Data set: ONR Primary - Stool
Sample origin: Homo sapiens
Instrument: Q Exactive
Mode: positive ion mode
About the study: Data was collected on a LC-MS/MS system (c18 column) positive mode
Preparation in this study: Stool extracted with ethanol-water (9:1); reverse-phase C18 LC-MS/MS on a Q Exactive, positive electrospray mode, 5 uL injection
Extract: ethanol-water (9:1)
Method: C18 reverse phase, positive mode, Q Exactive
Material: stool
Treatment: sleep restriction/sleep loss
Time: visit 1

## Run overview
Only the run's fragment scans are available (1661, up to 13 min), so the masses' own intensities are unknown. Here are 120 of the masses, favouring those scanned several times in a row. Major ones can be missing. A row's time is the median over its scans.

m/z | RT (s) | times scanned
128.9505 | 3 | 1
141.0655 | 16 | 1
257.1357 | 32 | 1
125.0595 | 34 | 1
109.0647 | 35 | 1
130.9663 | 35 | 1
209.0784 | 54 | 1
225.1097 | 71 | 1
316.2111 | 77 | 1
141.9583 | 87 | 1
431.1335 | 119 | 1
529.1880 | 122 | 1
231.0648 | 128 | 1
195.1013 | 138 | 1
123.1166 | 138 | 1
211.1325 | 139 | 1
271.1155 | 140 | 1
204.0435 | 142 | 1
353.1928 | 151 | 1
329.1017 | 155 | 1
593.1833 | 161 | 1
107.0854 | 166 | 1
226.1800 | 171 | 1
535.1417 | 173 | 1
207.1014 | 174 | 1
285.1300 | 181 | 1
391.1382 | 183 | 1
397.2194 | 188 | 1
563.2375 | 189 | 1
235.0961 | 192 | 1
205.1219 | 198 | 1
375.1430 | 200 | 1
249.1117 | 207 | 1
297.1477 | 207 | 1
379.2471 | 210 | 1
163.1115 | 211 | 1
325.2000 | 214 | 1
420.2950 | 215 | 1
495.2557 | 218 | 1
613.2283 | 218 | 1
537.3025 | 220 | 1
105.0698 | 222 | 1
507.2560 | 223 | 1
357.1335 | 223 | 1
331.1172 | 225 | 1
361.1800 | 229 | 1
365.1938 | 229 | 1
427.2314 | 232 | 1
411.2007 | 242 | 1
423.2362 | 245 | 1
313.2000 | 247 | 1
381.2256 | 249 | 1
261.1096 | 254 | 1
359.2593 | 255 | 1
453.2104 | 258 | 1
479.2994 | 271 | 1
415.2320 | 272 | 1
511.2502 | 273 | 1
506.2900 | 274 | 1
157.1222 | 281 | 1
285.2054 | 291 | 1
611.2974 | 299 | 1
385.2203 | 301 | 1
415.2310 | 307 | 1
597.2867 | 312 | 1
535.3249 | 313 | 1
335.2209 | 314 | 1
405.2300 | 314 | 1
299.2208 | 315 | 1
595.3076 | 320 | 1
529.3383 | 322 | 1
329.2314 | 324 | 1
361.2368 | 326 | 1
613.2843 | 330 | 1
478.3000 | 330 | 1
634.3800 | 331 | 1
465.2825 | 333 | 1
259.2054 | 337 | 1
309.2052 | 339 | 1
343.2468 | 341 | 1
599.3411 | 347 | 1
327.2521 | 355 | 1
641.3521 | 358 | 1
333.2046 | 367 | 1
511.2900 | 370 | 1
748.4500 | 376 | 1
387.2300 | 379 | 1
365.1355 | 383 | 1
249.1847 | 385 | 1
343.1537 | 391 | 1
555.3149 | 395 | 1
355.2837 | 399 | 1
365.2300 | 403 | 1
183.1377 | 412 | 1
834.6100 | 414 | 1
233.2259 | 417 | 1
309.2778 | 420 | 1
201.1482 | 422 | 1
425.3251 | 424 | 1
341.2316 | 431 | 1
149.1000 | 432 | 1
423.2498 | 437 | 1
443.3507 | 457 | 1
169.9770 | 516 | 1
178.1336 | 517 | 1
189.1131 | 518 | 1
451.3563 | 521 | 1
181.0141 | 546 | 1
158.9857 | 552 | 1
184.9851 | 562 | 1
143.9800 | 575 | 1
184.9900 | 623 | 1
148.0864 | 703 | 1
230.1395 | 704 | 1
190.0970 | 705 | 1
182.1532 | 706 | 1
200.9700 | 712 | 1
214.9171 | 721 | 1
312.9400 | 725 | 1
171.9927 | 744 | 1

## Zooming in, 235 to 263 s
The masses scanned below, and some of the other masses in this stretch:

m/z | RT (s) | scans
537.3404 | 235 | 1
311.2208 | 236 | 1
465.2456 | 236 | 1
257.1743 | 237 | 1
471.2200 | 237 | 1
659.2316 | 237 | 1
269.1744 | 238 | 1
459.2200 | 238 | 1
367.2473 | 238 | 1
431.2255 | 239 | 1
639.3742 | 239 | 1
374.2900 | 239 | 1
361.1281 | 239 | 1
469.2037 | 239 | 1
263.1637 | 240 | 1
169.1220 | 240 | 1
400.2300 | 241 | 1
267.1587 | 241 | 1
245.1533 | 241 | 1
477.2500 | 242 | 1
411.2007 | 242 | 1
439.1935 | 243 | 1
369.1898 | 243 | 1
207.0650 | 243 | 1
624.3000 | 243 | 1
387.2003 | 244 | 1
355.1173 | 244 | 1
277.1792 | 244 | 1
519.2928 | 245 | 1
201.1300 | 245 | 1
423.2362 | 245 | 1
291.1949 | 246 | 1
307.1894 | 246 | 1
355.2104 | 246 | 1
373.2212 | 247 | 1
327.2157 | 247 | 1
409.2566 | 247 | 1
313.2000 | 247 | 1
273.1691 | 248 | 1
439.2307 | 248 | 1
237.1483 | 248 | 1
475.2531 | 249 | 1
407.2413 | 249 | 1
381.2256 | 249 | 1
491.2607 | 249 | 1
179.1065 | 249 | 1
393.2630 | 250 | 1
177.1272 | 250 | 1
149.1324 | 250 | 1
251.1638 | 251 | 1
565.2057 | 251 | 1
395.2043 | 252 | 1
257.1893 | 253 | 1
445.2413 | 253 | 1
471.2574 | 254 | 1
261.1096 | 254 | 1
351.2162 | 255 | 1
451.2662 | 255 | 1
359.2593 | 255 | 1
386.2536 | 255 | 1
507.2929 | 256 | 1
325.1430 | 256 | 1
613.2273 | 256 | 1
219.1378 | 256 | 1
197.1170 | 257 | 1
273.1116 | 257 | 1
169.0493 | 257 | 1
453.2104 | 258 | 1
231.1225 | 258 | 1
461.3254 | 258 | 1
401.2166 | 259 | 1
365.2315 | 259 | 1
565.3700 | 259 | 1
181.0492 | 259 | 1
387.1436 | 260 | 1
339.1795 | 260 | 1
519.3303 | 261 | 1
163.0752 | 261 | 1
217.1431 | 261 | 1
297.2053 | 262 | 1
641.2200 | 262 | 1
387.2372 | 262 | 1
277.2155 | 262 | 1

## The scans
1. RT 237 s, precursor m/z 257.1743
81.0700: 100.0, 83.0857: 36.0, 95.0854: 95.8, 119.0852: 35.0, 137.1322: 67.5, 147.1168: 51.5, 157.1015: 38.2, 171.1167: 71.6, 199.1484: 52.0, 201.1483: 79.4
Composition C14H25O4+; not identified further.
Peaks: m/z 81.0700 C6H9+ loss of C8H16O4; m/z 83.0857 C6H11+ loss of C8H14O4; m/z 95.0854 C7H11+ loss of C7H14O4; m/z 119.0852 C9H11+; m/z 137.1322 C10H17+ loss of C4H8O4; m/z 147.1168 C11H15+; m/z 157.1015 C12H13+; m/z 171.1167 C13H15+; m/z 201.1483 C11H21O3+ loss of C3H4O

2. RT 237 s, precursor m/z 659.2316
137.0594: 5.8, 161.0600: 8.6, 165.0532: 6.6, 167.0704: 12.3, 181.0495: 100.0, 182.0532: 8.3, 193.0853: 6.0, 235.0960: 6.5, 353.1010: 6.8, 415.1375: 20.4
Tentative composition C33H39O14+.
Peaks: m/z 137.0594 C8H9O2+; m/z 161.0600 C10H9O2+; m/z 167.0704 C9H11O3+; m/z 181.0495 C9H9O4+; m/z 193.0853 C11H13O3+; m/z 235.0960 C13H15O4+; m/z 353.1010 C20H17O6+; m/z 415.1375 C22H23O8+

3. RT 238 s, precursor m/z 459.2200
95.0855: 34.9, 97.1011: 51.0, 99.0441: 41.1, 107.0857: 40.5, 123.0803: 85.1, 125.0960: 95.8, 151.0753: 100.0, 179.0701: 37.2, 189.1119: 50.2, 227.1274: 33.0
Composition C22H35O10+; not identified further.
Peaks: m/z 95.0855 C7H11+; m/z 97.1011 C7H13+; m/z 99.0441 C5H7O2+; m/z 107.0857 C8H11+; m/z 151.0753 C9H11O2+; m/z 179.0701 C10H11O3+; m/z 189.1119 C9H17O4+; m/z 227.1274 C12H19O4+

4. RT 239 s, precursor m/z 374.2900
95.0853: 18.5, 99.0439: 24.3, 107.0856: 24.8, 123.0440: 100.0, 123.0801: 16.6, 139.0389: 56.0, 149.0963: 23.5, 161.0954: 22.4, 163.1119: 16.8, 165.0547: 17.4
By mass alone: 163.1119 C11H15O+, 149.0963 C10H13O+, 139.0389 C7H7O3+, 123.0440 C7H7O2+, 107.0856 C8H11+, 99.0439 C5H7O2+, 95.0853 C7H11+. No formula scored well. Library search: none.

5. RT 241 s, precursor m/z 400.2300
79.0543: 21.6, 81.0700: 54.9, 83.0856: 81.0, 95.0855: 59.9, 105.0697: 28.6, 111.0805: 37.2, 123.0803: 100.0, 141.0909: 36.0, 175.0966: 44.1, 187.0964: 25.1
By mass alone: 141.0909 C8H13O2+, 111.0805 C7H11O+, 105.0697 C8H9+, 95.0855 C7H11+, 83.0856 C6H11+, 81.0700 C6H9+, 79.0543 C6H7+. Tentative formulas, best first: C18H35NNaO7+, score 0.13. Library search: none.

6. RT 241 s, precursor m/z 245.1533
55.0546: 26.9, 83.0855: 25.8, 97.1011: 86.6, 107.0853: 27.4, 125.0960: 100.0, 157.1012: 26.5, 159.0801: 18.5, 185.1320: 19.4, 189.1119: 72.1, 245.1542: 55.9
Composition C16H21O2+; not identified further.
Peaks: m/z 55.0546 C4H7+ loss of C12H14O2; m/z 83.0855 C6H11+ loss of C10H10O2; m/z 97.1011 C7H13+ loss of C9H8O2; m/z 107.0853 C8H11+ loss of C8H10O2; m/z 157.1012 C12H13+ loss of C4H8O2; m/z 159.0801 C11H11O+ loss of C5H10O; m/z 185.1320 C14H17+ loss of C2H4O2; m/z 245.1542 C16H21O2+ (precursor)

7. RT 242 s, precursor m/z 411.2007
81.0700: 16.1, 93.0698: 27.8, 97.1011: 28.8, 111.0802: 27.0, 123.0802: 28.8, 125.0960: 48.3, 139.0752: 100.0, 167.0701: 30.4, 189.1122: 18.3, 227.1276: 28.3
Tentative composition C21H31O8+.
Peaks: m/z 81.0700 C6H9+; m/z 93.0698 C7H9+; m/z 97.1011 C7H13+; m/z 111.0802 C7H11O+; m/z 139.0752 C8H11O2+; m/z 167.0701 C9H11O3+; m/z 189.1122 C9H17O4+; m/z 227.1276 C12H19O4+ loss of C9H12O4

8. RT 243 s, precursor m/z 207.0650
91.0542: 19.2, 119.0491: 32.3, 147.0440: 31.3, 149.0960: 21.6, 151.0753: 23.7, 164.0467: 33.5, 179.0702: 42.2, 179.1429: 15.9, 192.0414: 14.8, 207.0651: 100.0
Composition C11H11O4+; not identified further.
Peaks: m/z 91.0542 C7H7+ loss of C4H4O4; m/z 119.0491 C8H7O+ loss of C3H4O3; m/z 147.0440 C9H7O2+ loss of C2H4O2; m/z 151.0753 C9H11O2+ loss of C2O2; m/z 164.0467 C9H8O3+•; m/z 179.0702 C10H11O3+ loss of CO; m/z 192.0414 C10H8O4+•; m/z 207.0651 C11H11O4+ (precursor)

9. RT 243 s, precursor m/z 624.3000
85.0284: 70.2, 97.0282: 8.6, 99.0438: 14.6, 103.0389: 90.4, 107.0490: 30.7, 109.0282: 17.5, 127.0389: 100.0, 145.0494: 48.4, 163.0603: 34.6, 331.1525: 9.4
C31H46NO12+; most likely C31H42O12 as [M+NH4]+. No structure assigned.
Structure candidates for C31H42O12 [M+NH4]+, most likely first: CC(O)(CC(=O)O)CC(=O)OCC1OC(OC(CCCCc2ccc(O)cc2)CCc2ccc(O)cc2)C(O)C(O)C1O (in silico) (0.15); something else (0.85)
Peaks: m/z 85.0284 C4H5O2+; m/z 97.0282 C5H5O2+; m/z 99.0438 C5H7O2+; m/z 103.0389 C4H7O3+; m/z 107.0490 C7H7O+; m/z 109.0282 C6H5O2+; m/z 127.0389 C6H7O3+; m/z 145.0494 C6H9O4+; m/z 163.0603 C6H11O5+

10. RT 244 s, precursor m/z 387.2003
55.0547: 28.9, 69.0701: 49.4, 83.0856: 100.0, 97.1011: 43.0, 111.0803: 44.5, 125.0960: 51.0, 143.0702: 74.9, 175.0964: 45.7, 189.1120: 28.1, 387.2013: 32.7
Composition C19H31O8+; not identified further.
Peaks: m/z 55.0547 C4H7+; m/z 69.0701 C5H9+; m/z 83.0856 C6H11+; m/z 97.1011 C7H13+; m/z 111.0803 C7H11O+; m/z 143.0702 C7H11O3+; m/z 175.0964 C8H15O4+; m/z 189.1120 C9H17O4+ loss of C10H14O4; m/z 387.2013 C19H31O8+ (precursor)

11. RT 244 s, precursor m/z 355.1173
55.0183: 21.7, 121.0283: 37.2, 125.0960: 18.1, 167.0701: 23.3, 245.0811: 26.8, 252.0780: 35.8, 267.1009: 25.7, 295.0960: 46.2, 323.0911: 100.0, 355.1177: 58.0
C20H19O6+; most likely C20H18O6 as [M+H]+. No structure assigned.
Peaks: m/z 55.0183 C3H3O+; m/z 121.0283 C7H5O2+; m/z 167.0701 C9H11O3+ loss of C11H8O3; m/z 245.0811 C14H13O4+ loss of C6H6O2; m/z 252.0780 C16H12O3+•; m/z 267.1009 C17H15O3+ loss of C3H4O3; m/z 295.0960 C18H15O4+ loss of C2H4O2; m/z 323.0911 C19H15O5+ loss of CH4O; m/z 355.1177 C20H19O6+ (precursor)

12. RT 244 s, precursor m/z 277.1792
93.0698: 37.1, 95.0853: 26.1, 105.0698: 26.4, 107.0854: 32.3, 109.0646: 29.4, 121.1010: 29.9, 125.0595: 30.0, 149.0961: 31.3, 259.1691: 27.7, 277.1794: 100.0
Composition C17H25O3+; not identified further.
Peaks: m/z 93.0698 C7H9+ loss of C10H16O3; m/z 95.0853 C7H11+ loss of C10H14O3; m/z 105.0698 C8H9+ loss of C9H16O3; m/z 107.0854 C8H11+ loss of C9H14O3; m/z 109.0646 C7H9O+ loss of C10H16O2; m/z 125.0595 C7H9O2+ loss of C10H16O; m/z 149.0961 C10H13O+ loss of C7H12O2; m/z 259.1691 C17H23O2+ loss of H2O; m/z 277.1794 C17H25O3+ (precursor)

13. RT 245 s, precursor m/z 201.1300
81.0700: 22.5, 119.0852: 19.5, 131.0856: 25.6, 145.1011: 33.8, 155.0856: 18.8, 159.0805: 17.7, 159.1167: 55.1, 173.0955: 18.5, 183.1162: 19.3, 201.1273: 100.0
Composition C14H17O+; not identified further.
Peaks: m/z 81.0700 C6H9+ loss of C8H8O; m/z 119.0852 C9H11+ loss of C5H6O; m/z 131.0856 C10H11+ loss of C4H6O; m/z 145.1011 C11H13+ loss of C3H4O; m/z 155.0856 C12H11+ loss of C2H6O; m/z 159.0805 C11H11O+ loss of C3H6; m/z 159.1167 C12H15+ loss of C2H2O; m/z 173.0955 C12H13O+ loss of C2H4; m/z 183.1162 C14H15+ loss of H2O; m/z 201.1273 C14H17O+ (precursor)

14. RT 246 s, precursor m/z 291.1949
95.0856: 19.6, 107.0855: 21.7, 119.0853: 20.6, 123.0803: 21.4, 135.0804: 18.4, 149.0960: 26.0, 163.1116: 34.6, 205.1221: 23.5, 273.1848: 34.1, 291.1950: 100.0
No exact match. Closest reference: Isopetasol, CC(C)=C1CC2(C)C(=CC1=O)CCC(O)C2C ([M+H]+ 235.1693), shifted by +56.0262 (+C3H4O). (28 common, 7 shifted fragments) That gives C18H26O3 ([M+H]+). The formula is firmer than the structure.
Peaks: m/z 95.0856 C7H11+ loss of C11H16O3; m/z 107.0855 C8H11+ loss of C10H16O3; m/z 119.0853 C9H11+ loss of C9H16O3; m/z 149.0960 C10H13O+ loss of C8H14O2; m/z 163.1116 C11H15O+ loss of C7H12O2; m/z 205.1221 C13H17O2+ loss of C5H10O; m/z 273.1848 C18H25O2+ loss of H2O; m/z 291.1950 C18H27O3+ (precursor)

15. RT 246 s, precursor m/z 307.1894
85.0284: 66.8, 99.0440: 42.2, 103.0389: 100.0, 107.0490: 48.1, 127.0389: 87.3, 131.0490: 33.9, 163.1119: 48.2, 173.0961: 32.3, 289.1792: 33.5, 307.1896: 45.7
Level 4: C18H27O4+.
Peaks: m/z 85.0284 C4H5O2+; m/z 99.0440 C5H7O2+; m/z 103.0389 C4H7O3+; m/z 107.0490 C7H7O+; m/z 127.0389 C6H7O3+ loss of C12H20O; m/z 131.0490 C9H7O+ loss of C9H20O3; m/z 163.1119 C11H15O+ loss of C7H12O3; m/z 173.0961 C12H13O+ loss of C6H14O3; m/z 289.1792 C18H25O3+ loss of H2O; m/z 307.1896 C18H27O4+ (precursor)

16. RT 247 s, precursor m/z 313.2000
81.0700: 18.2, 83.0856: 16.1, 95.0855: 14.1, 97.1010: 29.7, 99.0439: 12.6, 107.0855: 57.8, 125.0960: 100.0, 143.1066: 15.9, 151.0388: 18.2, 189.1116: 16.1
Composition C17H29O5+; not identified further.
Peaks: m/z 81.0700 C6H9+; m/z 83.0856 C6H11+; m/z 95.0855 C7H11+; m/z 97.1010 C7H13+; m/z 99.0439 C5H7O2+; m/z 107.0855 C8H11+; m/z 143.1066 C8H15O2+ loss of C9H14O3; m/z 151.0388 C8H7O3+; m/z 189.1116 C9H17O4+ loss of C8H12O

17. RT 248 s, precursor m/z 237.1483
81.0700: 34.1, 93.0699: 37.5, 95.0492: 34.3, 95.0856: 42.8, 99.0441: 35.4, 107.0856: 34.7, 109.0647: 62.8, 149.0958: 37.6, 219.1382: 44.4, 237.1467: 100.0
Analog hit: Dihydroartemisinin | CC1CCC2C(C)C(O)OC3OC4(C)CCC1C32OO4 | [M+H-2H2O]+ | delta -12.0000 | -C. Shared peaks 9, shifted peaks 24. Ion formula C14H21O3+. The link is tentative.
Peaks: m/z 81.0700 C6H9+ loss of C8H12O3; m/z 93.0699 C7H9+ loss of C7H12O3; m/z 95.0492 C6H7O+ loss of C8H14O2; m/z 95.0856 C7H11+ loss of C7H10O3; m/z 107.0856 C8H11+ loss of C6H10O3; m/z 109.0647 C7H9O+ loss of C7H12O2; m/z 149.0958 C10H13O+ loss of C4H8O2; m/z 219.1382 C14H19O2+ loss of H2O; m/z 237.1467 C14H21O3+ (precursor)

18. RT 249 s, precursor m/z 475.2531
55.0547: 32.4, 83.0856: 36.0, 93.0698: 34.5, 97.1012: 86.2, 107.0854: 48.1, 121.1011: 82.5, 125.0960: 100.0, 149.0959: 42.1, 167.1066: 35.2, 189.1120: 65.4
Formula only (level 4): ion C23H39O10+; adduct uncertain.
Peaks: m/z 55.0547 C4H7+; m/z 83.0856 C6H11+; m/z 93.0698 C7H9+; m/z 97.1012 C7H13+; m/z 107.0854 C8H11+; m/z 149.0959 C10H13O+; m/z 167.1066 C10H15O2+; m/z 189.1120 C9H17O4+

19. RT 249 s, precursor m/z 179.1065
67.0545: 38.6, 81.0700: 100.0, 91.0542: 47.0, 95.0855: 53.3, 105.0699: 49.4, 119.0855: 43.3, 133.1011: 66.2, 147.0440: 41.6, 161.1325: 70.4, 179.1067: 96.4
Composition C11H15O2+; not identified further.
Peaks: m/z 67.0545 C5H7+ loss of C6H8O2; m/z 81.0700 C6H9+ loss of C5H6O2; m/z 91.0542 C7H7+ loss of C4H8O2; m/z 95.0855 C7H11+ loss of C4H4O2; m/z 105.0699 C8H9+ loss of C3H6O2; m/z 119.0855 C9H11+ loss of C2H4O2; m/z 179.1067 C11H15O2+ (precursor)

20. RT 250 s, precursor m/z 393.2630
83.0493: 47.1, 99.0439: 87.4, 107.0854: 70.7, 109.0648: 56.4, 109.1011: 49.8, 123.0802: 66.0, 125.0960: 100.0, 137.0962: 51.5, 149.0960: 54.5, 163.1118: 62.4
Precursor ion composition C23H37O5+; no structure assigned.
Peaks: m/z 83.0493 C5H7O+; m/z 99.0439 C5H7O2+; m/z 107.0854 C8H11+; m/z 109.0648 C7H9O+; m/z 109.1011 C8H13+; m/z 137.0962 C9H13O+; m/z 149.0960 C10H13O+; m/z 163.1118 C11H15O+

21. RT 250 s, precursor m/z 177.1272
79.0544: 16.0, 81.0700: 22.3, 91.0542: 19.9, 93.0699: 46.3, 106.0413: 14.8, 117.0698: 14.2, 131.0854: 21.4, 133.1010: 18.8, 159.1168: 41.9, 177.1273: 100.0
Composition C12H17O+; not identified further.
Peaks: m/z 79.0544 C6H7+ loss of C6H10O; m/z 81.0700 C6H9+ loss of C6H8O; m/z 91.0542 C7H7+ loss of C5H10O; m/z 93.0699 C7H9+ loss of C5H8O; m/z 106.0413 C7H6O+•; m/z 117.0698 C9H9+ loss of C3H8O; m/z 131.0854 C10H11+ loss of C2H6O; m/z 159.1168 C12H15+ loss of H2O; m/z 177.1273 C12H17O+ (precursor)

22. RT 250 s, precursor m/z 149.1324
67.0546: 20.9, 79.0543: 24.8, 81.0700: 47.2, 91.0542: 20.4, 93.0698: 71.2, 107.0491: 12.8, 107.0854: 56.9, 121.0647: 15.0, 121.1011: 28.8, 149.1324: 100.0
Composition C11H17+; not identified further.
Peaks: m/z 67.0546 C5H7+ loss of C6H10; m/z 79.0543 C6H7+ loss of C5H10; m/z 81.0700 C6H9+ loss of C5H8; m/z 91.0542 C7H7+ loss of C4H10; m/z 93.0698 C7H9+ loss of C4H8; m/z 107.0854 C8H11+ loss of C3H6; m/z 149.1324 C11H17+ (precursor)

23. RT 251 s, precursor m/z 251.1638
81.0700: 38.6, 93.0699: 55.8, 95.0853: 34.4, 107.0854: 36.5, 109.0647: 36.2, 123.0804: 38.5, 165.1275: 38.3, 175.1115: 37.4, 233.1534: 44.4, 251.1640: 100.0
C15H23O3+; most likely C15H22O3 as [M+H]+. No structure assigned.
Peaks: m/z 81.0700 C6H9+ loss of C9H14O3; m/z 93.0699 C7H9+ loss of C8H14O3; m/z 95.0853 C7H11+ loss of C8H12O3; m/z 107.0854 C8H11+ loss of C7H12O3; m/z 109.0647 C7H9O+ loss of C8H14O2; m/z 165.1275 C11H17O+ loss of C4H6O2; m/z 175.1115 C12H15O+ loss of C3H8O2; m/z 233.1534 C15H21O2+ loss of H2O; m/z 251.1640 C15H23O3+ (precursor)

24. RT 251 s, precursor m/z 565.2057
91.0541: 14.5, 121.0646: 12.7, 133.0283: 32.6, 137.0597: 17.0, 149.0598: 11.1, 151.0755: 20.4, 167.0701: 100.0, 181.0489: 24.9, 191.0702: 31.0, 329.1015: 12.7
Composition C31H33O10+; not identified further.
Peaks: m/z 91.0541 C7H7+; m/z 121.0646 C8H9O+; m/z 133.0283 C8H5O2+; m/z 137.0597 C8H9O2+; m/z 149.0598 C9H9O2+; m/z 151.0755 C9H11O2+; m/z 167.0701 C9H11O3+; m/z 181.0489 C9H9O4+; m/z 191.0702 C11H11O3+; m/z 329.1015 C18H17O6+

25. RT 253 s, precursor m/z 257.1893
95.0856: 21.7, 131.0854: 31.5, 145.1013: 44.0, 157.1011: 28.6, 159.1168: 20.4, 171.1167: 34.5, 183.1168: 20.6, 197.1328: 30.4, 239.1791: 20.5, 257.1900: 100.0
Composition C18H25O+; not identified further.
Peaks: m/z 95.0856 C7H11+ loss of C11H14O; m/z 131.0854 C10H11+ loss of C8H14O; m/z 145.1013 C11H13+ loss of C7H12O; m/z 157.1011 C12H13+ loss of C6H12O; m/z 159.1168 C12H15+ loss of C6H10O; m/z 171.1167 C13H15+ loss of C5H10O; m/z 183.1168 C14H15+ loss of C4H10O; m/z 197.1328 C15H17+ loss of C3H8O; m/z 239.1791 C18H23+ loss of H2O; m/z 257.1900 C18H25O+ (precursor)

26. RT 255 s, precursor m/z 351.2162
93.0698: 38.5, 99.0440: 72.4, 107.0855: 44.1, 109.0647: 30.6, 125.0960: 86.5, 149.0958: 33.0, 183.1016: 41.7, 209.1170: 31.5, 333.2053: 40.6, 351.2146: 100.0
Composition C20H31O5+; not identified further.
Peaks: m/z 93.0698 C7H9+; m/z 99.0440 C5H7O2+; m/z 107.0855 C8H11+; m/z 109.0647 C7H9O+; m/z 149.0958 C10H13O+; m/z 183.1016 C10H15O3+ loss of C10H16O2; m/z 209.1170 C12H17O3+ loss of C8H14O2; m/z 333.2053 C20H29O4+ loss of H2O; m/z 351.2146 C20H31O5+ (precursor)

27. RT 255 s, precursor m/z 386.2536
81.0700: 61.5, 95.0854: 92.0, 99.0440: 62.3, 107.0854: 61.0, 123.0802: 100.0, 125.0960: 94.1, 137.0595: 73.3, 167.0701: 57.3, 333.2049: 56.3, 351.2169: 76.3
C20H36NO6+; most likely C20H32O6 as [M+NH4]+. No structure assigned.
Peaks: m/z 81.0700 C6H9+; m/z 95.0854 C7H11+; m/z 99.0440 C5H7O2+; m/z 107.0854 C8H11+; m/z 137.0595 C8H9O2+; m/z 167.0701 C9H11O3+; m/z 333.2049 C20H29O4+ loss of 2 H2O + NH3; m/z 351.2169 C20H31O5+ loss of H2O + NH3

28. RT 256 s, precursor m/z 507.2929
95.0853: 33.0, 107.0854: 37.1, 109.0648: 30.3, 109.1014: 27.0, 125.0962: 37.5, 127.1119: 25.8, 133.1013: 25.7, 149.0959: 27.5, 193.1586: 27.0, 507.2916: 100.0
By mass alone: 149.0959 C10H13O+, 127.1119 C8H15O+, 109.1014 C8H13+, 109.0648 C7H9O+, 107.0854 C8H11+, 95.0853 C7H11+. Tentative formulas, best first: C28H43O8+, score 0.26. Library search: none.

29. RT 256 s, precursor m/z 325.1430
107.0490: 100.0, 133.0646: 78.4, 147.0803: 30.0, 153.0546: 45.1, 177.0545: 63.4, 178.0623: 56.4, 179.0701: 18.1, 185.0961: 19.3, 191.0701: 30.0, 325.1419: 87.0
Composition C20H21O4+; not identified further.
Peaks: m/z 107.0490 C7H7O+; m/z 133.0646 C9H9O+ loss of C11H12O3; m/z 147.0803 C10H11O+ loss of C10H10O3; m/z 153.0546 C8H9O3+ loss of C12H12O; m/z 177.0545 C10H9O3+ loss of C10H12O; m/z 178.0623 C10H10O3+•; m/z 179.0701 C10H11O3+ loss of C10H10O; m/z 185.0961 C13H13O+ loss of C7H8O3; m/z 191.0701 C11H11O3+ loss of C9H10O; m/z 325.1419 C20H21O4+ (precursor)

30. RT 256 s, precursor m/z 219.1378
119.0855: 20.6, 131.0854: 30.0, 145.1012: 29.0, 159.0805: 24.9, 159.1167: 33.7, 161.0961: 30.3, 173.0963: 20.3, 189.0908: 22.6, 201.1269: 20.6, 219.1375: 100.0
Composition C14H19O2+; not identified further.
Peaks: m/z 119.0855 C9H11+ loss of C5H8O2; m/z 131.0854 C10H11+ loss of C4H8O2; m/z 145.1012 C11H13+ loss of C3H6O2; m/z 159.0805 C11H11O+ loss of C3H8O; m/z 159.1167 C12H15+ loss of C2H4O2; m/z 161.0961 C11H13O+ loss of C3H6O; m/z 173.0963 C12H13O+ loss of C2H6O; m/z 189.0908 C12H13O2+ loss of C2H6; m/z 201.1269 C14H17O+ loss of H2O; m/z 219.1375 C14H19O2+ (precursor)

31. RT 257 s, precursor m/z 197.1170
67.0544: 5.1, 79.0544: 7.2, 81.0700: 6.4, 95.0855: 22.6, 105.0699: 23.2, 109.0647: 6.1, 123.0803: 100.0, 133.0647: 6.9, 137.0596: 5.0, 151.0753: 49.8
Composition C11H17O3+; not identified further.
Peaks: m/z 67.0544 C5H7+ loss of C6H10O3; m/z 79.0544 C6H7+ loss of C5H10O3; m/z 81.0700 C6H9+ loss of C5H8O3; m/z 95.0855 C7H11+ loss of C4H6O3; m/z 105.0699 C8H9+ loss of C3H8O3; m/z 109.0647 C7H9O+ loss of C4H8O2; m/z 133.0647 C9H9O+; m/z 137.0596 C8H9O2+ loss of C3H8O; m/z 151.0753 C9H11O2+ loss of C2H6O

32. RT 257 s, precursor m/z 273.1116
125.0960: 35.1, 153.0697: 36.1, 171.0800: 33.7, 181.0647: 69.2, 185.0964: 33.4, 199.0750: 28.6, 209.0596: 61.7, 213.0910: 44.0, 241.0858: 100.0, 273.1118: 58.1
Composition C16H17O4+; not identified further.
Peaks: m/z 153.0697 C12H9+ loss of C4H8O4; m/z 171.0800 C12H11O+ loss of C4H6O3; m/z 181.0647 C13H9O+ loss of C3H8O3; m/z 185.0964 C13H13O+ loss of C3H4O3; m/z 199.0750 C13H11O2+ loss of C3H6O2; m/z 209.0596 C14H9O2+; m/z 213.0910 C14H13O2+ loss of C2H4O2; m/z 241.0858 C15H13O3+ loss of CH4O; m/z 273.1118 C16H17O4+ (precursor)

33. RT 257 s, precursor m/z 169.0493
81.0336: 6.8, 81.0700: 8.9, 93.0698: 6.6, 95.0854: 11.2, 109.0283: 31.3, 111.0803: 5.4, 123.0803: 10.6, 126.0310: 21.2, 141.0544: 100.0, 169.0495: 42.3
C8H9O4+; most likely C8H8O4 as [M+H]+. No structure assigned.
Peaks: m/z 81.0336 C5H5O+ loss of C3H4O3; m/z 81.0700 C6H9+ loss of C2O4; m/z 109.0283 C6H5O2+ loss of C2H4O2; m/z 126.0310 C6H6O3+•; m/z 141.0544 C7H9O3+ loss of CO; m/z 169.0495 C8H9O4+ (precursor)

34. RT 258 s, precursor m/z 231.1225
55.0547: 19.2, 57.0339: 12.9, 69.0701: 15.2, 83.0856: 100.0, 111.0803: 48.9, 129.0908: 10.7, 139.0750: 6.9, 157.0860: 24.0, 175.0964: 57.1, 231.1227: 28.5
Composition C11H19O5+; not identified further.
Structure candidates for C11H18O5 [M+H]+, most likely first: 8-(oxiran-2-ylmethoxy)-8-oxooctanoic acid, O=C(O)CCCCCCC(=O)OCC1CO1 (0.17); something else (0.83)
Peaks: m/z 55.0547 C4H7+ loss of C7H12O5; m/z 57.0339 C3H5O+ loss of C8H14O4; m/z 69.0701 C5H9+ loss of C6H10O5; m/z 83.0856 C6H11+ loss of C5H8O5; m/z 111.0803 C7H11O+ loss of C4H8O4; m/z 129.0908 C7H13O2+ loss of C4H6O3; m/z 139.0750 C8H11O2+ loss of C3H8O3; m/z 157.0860 C8H13O3+ loss of C3H6O2; m/z 175.0964 C8H15O4+ loss of C3H4O; m/z 231.1227 C11H19O5+ (precursor)

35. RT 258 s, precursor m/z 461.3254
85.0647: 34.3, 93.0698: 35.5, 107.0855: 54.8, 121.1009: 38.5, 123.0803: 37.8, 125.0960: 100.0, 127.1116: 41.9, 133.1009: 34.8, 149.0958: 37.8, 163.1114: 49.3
Composition C28H45O5+; not identified further.
Peaks: m/z 85.0647 C5H9O+; m/z 93.0698 C7H9+; m/z 107.0855 C8H11+; m/z 127.1116 C8H15O+; m/z 149.0958 C10H13O+; m/z 163.1114 C11H15O+

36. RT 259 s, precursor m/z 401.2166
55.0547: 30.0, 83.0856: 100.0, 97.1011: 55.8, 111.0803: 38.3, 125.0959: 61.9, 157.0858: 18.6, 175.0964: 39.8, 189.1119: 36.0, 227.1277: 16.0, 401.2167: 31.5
Tentative composition C20H33O8+.
Peaks: m/z 55.0547 C4H7+; m/z 83.0856 C6H11+; m/z 97.1011 C7H13+; m/z 111.0803 C7H11O+; m/z 157.0858 C8H13O3+; m/z 175.0964 C8H15O4+; m/z 189.1119 C9H17O4+; m/z 227.1277 C12H19O4+ loss of C8H14O4; m/z 401.2167 C20H33O8+ (precursor)

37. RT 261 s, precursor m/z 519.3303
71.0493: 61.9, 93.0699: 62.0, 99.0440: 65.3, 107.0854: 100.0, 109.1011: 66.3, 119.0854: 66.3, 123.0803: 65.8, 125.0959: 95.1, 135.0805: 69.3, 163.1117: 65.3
Composition C30H47O7+; not identified further.
Peaks: m/z 71.0493 C4H7O+; m/z 93.0699 C7H9+; m/z 99.0440 C5H7O2+; m/z 107.0854 C8H11+; m/z 109.1011 C8H13+; m/z 119.0854 C9H11+; m/z 163.1117 C11H15O+

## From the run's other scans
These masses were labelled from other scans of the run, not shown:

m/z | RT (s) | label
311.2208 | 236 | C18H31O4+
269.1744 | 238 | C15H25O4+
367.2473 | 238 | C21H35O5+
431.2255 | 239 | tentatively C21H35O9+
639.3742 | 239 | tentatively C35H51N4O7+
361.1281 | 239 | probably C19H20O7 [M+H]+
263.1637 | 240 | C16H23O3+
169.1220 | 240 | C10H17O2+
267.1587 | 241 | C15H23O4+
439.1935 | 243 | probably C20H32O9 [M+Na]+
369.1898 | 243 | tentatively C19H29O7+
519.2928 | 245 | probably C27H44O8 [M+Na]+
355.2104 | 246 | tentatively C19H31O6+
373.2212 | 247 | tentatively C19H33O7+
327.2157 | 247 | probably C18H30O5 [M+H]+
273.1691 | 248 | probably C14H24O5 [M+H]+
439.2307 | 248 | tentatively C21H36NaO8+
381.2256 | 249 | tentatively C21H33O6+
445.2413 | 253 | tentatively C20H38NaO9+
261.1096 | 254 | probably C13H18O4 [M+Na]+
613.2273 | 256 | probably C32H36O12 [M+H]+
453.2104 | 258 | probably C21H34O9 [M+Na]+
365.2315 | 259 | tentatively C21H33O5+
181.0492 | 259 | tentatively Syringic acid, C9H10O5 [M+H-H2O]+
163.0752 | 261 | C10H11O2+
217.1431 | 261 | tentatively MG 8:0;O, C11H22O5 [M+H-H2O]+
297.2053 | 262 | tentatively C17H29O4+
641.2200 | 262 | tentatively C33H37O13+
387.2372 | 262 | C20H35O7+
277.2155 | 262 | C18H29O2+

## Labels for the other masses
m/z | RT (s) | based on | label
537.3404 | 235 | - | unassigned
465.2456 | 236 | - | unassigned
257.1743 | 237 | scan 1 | C14H25O4+
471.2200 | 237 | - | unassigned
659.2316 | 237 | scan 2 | tentatively C33H39O14+
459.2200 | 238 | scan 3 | C22H35O10+
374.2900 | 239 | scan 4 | unassigned
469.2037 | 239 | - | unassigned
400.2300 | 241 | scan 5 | unassigned
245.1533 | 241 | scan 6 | C16H21O2+
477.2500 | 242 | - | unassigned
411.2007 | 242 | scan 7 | tentatively C21H31O8+
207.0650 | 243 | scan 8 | C11H11O4+
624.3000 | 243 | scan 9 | probably C31H42O12 [M+NH4]+
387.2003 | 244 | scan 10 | C19H31O8+
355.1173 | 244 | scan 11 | probably C20H18O6 [M+H]+
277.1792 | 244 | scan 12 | C17H25O3+
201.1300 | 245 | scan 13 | C14H17O+
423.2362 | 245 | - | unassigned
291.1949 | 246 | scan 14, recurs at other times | probably C18H26O3 [M+H]+ (perhaps background, or a peak's tail)
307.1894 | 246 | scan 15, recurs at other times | C18H27O4+ (perhaps background, or a peak's tail)
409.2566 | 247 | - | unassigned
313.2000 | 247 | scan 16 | C17H29O5+
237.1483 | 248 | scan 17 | C14H21O3+
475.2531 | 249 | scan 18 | C23H39O10+
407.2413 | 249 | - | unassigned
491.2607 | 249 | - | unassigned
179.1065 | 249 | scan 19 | C11H15O2+
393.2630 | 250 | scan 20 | C23H37O5+
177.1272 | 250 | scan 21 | C12H17O+
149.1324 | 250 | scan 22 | C11H17+
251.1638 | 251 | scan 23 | probably C15H22O3 [M+H]+
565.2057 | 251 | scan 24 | C31H33O10+
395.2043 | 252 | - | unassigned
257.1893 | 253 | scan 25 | C18H25O+
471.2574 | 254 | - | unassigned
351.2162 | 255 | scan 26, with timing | probably [M+H-H2O]+ of the molecule that gives 386.2536 (C20H32O6)
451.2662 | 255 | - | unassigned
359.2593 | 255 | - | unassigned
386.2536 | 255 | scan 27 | probably C20H32O6 [M+NH4]+
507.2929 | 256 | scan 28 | unassigned
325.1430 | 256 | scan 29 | C20H21O4+
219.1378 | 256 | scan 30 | C14H19O2+
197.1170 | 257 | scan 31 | C11H17O3+
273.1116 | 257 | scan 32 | C16H17O4+
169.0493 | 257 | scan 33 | probably C8H8O4 [M+H]+
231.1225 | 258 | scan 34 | C11H19O5+
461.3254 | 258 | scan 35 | C28H45O5+
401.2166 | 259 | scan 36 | tentatively C20H33O8+
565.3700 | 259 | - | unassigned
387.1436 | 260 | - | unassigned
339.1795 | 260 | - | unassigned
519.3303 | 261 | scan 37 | C30H47O7+

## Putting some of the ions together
- At 255 s, 2 masses probably come from one molecule, C20H32O6: 386.2536 [M+NH4]+ and 351.2162 [M+H-H2O]+.